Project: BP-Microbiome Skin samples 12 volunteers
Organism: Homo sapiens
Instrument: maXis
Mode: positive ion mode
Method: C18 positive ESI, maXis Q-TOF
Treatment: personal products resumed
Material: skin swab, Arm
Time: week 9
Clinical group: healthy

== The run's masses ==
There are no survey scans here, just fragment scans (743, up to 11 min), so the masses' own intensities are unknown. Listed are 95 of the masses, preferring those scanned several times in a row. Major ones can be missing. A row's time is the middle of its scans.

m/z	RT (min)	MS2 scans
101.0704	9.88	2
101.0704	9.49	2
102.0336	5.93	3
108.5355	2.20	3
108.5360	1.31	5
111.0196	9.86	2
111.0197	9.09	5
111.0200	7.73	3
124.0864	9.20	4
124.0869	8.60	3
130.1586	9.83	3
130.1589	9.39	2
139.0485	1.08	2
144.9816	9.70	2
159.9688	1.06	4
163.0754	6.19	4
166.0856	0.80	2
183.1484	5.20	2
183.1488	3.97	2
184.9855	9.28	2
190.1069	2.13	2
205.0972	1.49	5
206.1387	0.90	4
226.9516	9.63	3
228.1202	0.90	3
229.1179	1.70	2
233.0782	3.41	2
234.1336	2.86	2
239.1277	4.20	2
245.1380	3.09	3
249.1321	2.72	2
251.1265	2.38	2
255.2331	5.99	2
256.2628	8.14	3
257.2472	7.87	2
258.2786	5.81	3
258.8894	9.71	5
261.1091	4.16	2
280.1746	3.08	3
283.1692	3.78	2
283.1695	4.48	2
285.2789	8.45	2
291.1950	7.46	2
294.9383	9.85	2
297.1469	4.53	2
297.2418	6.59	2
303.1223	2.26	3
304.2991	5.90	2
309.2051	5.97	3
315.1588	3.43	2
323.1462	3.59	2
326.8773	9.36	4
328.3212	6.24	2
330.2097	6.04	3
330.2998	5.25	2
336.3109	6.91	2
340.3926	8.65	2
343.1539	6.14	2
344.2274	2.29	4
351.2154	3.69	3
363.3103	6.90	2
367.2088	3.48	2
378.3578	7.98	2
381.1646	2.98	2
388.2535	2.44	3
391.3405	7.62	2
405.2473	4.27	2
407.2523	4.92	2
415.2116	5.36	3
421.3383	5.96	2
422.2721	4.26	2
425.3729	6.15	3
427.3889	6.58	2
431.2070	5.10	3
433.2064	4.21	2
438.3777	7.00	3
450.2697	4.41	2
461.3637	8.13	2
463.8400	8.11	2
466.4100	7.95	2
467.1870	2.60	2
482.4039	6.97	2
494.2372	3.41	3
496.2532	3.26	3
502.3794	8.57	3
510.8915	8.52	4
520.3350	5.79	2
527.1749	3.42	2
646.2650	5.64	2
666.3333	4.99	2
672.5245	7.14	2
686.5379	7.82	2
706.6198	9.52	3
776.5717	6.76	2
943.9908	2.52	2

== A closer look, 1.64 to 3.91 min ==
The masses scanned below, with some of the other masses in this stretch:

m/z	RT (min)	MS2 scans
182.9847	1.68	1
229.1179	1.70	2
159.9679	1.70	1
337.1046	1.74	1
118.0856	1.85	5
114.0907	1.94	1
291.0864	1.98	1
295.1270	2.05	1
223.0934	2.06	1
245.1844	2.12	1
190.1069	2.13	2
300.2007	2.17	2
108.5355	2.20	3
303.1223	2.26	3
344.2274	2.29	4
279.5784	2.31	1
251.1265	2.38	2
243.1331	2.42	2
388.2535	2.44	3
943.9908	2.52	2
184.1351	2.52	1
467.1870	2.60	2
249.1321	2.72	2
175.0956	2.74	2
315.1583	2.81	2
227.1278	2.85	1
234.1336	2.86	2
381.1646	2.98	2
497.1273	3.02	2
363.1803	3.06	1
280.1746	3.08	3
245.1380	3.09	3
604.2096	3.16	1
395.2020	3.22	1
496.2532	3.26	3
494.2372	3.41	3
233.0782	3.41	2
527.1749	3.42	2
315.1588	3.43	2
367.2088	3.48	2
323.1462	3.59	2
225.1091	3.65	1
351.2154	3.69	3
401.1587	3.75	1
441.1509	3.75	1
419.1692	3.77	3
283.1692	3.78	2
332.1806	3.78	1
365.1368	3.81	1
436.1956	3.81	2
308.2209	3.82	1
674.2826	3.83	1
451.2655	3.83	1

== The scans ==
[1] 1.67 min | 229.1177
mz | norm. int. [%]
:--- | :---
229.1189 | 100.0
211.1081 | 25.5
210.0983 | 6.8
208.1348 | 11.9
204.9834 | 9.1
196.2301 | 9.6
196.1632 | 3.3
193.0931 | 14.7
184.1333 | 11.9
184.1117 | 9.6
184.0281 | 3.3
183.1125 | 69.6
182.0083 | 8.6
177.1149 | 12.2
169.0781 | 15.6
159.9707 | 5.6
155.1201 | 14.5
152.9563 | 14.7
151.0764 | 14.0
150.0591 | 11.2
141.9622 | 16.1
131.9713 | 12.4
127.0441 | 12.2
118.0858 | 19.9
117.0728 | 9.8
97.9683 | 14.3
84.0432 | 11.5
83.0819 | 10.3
Tentative composition C10H17N2O4+.

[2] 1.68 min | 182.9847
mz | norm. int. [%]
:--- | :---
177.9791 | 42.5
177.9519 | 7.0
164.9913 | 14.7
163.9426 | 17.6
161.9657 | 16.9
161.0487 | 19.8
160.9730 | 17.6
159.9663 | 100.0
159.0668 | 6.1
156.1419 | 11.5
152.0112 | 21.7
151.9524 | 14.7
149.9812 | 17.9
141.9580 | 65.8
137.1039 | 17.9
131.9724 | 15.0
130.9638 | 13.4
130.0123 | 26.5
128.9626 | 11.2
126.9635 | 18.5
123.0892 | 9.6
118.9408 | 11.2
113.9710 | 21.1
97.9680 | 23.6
Reads as inorganic or metal-containing ion. This scan alone may not settle the call.

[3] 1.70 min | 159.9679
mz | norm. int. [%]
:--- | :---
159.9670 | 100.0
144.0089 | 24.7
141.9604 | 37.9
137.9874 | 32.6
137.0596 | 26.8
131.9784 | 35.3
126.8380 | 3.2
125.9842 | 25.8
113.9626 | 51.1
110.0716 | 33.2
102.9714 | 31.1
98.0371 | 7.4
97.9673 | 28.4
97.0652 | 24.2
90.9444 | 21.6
Reads as inorganic or metal-containing ion. This scan alone may not settle the call.

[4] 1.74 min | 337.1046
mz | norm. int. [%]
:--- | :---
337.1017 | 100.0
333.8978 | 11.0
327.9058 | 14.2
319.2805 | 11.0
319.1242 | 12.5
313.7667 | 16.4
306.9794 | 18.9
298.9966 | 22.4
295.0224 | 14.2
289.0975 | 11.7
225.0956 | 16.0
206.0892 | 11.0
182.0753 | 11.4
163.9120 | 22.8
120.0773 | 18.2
Tentative composition C18H18NaO5+. Another ion of the same compound would help confirm this. Some main peaks are unassigned, so the spectrum may be mixed.

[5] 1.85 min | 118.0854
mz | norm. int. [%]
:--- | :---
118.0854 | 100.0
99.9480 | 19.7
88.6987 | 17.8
The ion is C5H12NO2+. This scan alone may not settle the call.

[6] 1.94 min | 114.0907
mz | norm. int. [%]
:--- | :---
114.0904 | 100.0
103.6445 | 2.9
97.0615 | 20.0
The ion is C6H12NO+. This scan alone may not settle the call.

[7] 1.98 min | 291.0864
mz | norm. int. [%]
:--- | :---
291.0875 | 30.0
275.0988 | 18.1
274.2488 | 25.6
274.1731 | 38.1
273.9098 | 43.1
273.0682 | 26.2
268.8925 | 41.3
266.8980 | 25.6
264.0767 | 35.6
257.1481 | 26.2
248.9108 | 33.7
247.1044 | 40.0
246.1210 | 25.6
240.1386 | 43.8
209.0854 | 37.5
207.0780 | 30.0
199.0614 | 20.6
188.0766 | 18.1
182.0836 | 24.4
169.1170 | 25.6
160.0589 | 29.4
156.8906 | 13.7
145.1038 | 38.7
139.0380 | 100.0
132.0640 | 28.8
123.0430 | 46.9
Tentative composition C15H15O6+. Some main peaks are unassigned, so the spectrum may be mixed.

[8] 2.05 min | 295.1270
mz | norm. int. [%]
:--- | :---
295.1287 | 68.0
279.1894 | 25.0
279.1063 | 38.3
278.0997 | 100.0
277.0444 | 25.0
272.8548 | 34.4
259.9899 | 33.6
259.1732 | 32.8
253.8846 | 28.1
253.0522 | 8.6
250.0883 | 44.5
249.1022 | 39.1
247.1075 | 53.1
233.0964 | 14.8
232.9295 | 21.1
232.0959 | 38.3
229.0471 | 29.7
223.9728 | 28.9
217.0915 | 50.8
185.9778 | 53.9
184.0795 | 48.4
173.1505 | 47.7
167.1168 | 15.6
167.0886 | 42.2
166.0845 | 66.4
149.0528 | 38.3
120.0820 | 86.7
The ion is C14H19N2O5+. This scan alone may not settle the call. Some main peaks are unassigned, so the spectrum may be mixed.

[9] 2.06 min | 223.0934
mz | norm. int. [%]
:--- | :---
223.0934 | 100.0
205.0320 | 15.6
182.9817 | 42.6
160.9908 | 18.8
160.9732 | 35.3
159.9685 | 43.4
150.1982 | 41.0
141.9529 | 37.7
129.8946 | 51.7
Tentative composition C10H16NaO4+. Another ion of the same compound would help confirm this. Some main peaks are unassigned, so the spectrum may be mixed.

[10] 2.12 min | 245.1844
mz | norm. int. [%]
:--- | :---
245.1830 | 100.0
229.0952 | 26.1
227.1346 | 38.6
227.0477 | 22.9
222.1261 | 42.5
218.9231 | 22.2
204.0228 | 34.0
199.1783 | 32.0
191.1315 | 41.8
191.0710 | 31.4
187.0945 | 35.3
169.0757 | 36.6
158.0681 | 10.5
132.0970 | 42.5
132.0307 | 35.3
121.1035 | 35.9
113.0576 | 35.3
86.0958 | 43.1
Losses from the precursor: CH2O2 to 199.1783. By mass alone: 86.0958 C5H12N+. Often a marker: 86.0958 (leucine or isoleucine immonium); isomers are possible.

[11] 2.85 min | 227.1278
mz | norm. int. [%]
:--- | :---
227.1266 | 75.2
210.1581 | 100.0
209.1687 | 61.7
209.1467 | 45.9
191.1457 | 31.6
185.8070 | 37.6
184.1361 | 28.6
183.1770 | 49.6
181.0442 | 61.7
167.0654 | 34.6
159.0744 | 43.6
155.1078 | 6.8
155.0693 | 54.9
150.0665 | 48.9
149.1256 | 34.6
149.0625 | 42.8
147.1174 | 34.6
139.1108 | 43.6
Tentative composition C12H19O4+. May be an in-source fragment. Some main peaks are unassigned, so the spectrum may be mixed.

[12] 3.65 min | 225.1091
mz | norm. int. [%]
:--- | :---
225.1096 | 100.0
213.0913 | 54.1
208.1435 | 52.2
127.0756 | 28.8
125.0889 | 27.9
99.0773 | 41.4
Tentative composition C10H18NaO4+. Another ion of the same compound would help confirm this. Some main peaks are unassigned, so the spectrum may be mixed.

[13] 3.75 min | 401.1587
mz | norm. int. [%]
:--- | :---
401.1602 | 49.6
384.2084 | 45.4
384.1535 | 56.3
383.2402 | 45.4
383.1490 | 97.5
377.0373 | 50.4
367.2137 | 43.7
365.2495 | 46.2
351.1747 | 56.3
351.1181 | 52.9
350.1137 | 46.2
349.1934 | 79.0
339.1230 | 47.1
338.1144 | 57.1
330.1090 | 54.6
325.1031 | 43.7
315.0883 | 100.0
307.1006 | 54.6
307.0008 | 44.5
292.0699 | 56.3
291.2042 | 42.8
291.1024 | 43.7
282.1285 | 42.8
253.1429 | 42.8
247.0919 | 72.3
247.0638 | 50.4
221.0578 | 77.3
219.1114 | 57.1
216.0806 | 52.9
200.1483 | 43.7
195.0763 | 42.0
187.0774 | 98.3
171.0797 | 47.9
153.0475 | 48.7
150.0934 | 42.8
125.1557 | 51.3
Tentative composition C22H25O7+. This scan alone may not settle the call. Some main peaks are unassigned, so the spectrum may be mixed.

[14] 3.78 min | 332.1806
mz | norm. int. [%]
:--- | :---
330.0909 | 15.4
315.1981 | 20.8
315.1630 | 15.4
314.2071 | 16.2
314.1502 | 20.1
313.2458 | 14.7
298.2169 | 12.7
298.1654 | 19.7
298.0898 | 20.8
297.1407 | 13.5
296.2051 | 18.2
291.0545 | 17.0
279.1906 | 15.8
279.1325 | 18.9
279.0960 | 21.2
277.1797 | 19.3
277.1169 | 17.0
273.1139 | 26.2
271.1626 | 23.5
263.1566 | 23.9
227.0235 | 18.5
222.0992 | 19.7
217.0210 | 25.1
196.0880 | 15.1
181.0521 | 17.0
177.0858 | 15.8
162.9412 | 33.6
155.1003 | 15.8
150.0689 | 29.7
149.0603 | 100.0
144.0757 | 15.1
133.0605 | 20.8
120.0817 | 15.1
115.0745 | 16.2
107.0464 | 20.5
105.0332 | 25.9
Losses from the precursor: HCl to 296.2051. By mass alone: 120.0817 C8H10N+. Often a marker: 120.0817 (phenylalanine immonium); isomers are possible.

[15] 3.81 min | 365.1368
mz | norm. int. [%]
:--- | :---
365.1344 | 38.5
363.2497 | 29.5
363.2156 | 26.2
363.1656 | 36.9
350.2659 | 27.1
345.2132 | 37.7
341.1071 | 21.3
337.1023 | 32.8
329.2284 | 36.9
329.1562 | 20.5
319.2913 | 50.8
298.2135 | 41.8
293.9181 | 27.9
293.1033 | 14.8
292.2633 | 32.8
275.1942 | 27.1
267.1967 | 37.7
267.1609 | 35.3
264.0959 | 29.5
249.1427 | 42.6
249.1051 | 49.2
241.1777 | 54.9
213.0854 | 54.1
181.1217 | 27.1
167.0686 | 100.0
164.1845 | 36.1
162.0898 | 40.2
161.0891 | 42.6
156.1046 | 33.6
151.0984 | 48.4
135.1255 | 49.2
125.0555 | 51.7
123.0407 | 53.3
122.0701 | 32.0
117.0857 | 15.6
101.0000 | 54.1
Tentative composition C20H22NaO5+. Another ion of the same compound would help confirm this. Some main peaks are unassigned, so the spectrum may be mixed.

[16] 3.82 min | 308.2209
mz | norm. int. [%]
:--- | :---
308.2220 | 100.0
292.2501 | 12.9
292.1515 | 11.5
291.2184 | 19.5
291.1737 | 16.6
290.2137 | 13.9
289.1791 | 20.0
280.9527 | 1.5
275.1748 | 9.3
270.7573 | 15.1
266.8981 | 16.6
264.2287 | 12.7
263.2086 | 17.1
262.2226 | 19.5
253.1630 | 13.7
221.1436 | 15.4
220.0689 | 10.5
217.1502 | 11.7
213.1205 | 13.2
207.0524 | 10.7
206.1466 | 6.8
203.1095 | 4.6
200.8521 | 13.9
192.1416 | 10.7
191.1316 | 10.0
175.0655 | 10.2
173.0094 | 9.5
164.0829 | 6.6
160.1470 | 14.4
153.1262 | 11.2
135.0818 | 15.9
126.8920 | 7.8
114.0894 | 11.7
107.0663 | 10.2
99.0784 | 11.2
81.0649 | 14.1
Tentative composition C18H30NO3+. This scan alone may not settle the call. Some main peaks are unassigned, so the spectrum may be mixed.

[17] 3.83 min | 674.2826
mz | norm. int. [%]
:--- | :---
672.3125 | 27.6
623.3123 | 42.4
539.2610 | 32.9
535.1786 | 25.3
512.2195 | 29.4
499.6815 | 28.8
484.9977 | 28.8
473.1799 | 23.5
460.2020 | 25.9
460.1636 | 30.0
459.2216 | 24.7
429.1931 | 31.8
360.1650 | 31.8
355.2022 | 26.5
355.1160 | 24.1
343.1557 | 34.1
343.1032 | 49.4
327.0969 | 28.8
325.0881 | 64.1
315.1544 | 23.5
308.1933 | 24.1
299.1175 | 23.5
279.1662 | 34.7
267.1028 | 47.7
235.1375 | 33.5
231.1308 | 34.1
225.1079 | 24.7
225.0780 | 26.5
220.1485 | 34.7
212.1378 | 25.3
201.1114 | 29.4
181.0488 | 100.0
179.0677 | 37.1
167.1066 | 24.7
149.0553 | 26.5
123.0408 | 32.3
Tentative composition C34H44NO13+. This scan alone may not settle the call.
Peak formulas, by exact mass: m/z 539.2610 C31H39O8+; m/z 535.1786 C26H31O12+; m/z 473.1799 C25H29O9+; m/z 460.2020 C17H34NO13+; m/z 460.1636 C23H26NO9+; m/z 459.2216 C22H35O10+; m/z 360.1650 C16H26NO8+; m/z 355.2022 C26H27O+; m/z 355.1160 C20H19O6+; m/z 343.1557 C20H23O5+; m/z 343.1032 C15H19O9+; m/z 267.1028 C17H15O3+; m/z 201.1114 C10H17O4+; m/z 181.0488 C9H9O4+; m/z 167.1066 C10H15O2+

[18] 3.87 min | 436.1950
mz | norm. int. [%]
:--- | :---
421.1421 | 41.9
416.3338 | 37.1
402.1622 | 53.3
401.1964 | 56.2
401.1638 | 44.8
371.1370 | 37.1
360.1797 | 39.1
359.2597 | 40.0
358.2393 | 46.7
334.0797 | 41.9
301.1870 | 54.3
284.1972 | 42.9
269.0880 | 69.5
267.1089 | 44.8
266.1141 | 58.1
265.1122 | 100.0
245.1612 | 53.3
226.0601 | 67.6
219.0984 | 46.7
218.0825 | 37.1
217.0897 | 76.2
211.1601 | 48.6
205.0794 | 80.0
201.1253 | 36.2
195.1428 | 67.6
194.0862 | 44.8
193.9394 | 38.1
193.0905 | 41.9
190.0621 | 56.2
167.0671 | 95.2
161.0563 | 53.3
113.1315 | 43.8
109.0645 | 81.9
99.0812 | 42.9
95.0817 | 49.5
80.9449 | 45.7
Tentative composition C22H30NO8+. This scan alone may not settle the call.

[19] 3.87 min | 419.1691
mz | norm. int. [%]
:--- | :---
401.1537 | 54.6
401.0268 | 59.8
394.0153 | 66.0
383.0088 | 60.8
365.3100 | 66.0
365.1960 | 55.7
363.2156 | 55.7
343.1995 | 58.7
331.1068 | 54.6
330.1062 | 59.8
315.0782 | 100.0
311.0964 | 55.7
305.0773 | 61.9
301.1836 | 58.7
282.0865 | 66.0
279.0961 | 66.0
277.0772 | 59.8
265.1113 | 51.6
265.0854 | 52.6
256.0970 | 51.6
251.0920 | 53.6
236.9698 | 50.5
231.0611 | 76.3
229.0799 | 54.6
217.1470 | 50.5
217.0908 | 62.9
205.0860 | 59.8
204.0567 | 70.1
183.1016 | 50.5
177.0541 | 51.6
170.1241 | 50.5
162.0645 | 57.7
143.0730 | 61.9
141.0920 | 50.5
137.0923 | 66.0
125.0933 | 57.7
The ion is C22H27O8+. This scan alone may not settle the call. Some main peaks are unassigned, so the spectrum may be mixed.

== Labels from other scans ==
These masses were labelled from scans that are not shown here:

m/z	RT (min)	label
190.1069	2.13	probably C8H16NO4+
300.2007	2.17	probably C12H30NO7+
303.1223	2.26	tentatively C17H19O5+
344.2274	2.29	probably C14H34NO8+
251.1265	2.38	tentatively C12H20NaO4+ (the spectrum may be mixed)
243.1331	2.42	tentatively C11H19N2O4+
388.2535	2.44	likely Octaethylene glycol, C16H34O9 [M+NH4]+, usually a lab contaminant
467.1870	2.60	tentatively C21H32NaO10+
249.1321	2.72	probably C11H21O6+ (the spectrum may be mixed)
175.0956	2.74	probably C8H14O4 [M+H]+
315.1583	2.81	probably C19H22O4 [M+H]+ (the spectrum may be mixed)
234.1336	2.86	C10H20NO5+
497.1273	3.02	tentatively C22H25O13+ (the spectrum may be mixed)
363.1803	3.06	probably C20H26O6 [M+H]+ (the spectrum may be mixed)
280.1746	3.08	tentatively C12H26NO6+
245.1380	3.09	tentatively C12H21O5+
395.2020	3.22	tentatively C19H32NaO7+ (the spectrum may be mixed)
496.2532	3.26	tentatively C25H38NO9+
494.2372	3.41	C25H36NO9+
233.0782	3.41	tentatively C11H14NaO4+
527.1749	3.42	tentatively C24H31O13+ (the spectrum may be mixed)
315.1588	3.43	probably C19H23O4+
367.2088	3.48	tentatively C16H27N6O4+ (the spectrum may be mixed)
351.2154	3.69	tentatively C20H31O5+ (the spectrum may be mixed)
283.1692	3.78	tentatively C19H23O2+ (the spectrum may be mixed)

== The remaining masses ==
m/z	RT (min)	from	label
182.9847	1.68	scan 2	probably an inorganic or metal-containing ion
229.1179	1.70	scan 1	tentatively C10H17N2O4+
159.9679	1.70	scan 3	probably an inorganic or metal-containing ion
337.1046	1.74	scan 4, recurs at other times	tentatively C18H18NaO5+ (the spectrum may be mixed) (perhaps background, or a peak's tail)
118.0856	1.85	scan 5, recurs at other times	probably C5H12NO2+ (perhaps background, or a peak's tail)
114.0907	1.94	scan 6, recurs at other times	probably C6H12NO+ (perhaps background, or a peak's tail)
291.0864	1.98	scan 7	tentatively C15H15O6+ (the spectrum may be mixed)
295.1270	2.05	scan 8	probably C14H19N2O5+ (the spectrum may be mixed)
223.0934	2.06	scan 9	tentatively C10H16NaO4+ (the spectrum may be mixed)
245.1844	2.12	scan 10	not assigned
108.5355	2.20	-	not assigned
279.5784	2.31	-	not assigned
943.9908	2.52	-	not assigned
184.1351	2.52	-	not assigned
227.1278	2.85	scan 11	tentatively C12H19O4+ (the spectrum may be mixed)
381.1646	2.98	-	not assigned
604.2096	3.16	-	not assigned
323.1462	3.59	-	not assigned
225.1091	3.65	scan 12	tentatively C10H18NaO4+ (the spectrum may be mixed)
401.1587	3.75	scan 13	tentatively C22H25O7+ (the spectrum may be mixed)
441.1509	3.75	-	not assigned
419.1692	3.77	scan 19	probably C22H27O8+ (the spectrum may be mixed)
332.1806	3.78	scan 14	not assigned
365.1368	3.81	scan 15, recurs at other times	tentatively C20H22NaO5+ (the spectrum may be mixed) (perhaps background, or a peak's tail)
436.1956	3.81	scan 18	tentatively C22H30NO8+
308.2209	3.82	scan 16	tentatively C18H30NO3+ (the spectrum may be mixed)
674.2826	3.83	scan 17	tentatively C34H44NO13+
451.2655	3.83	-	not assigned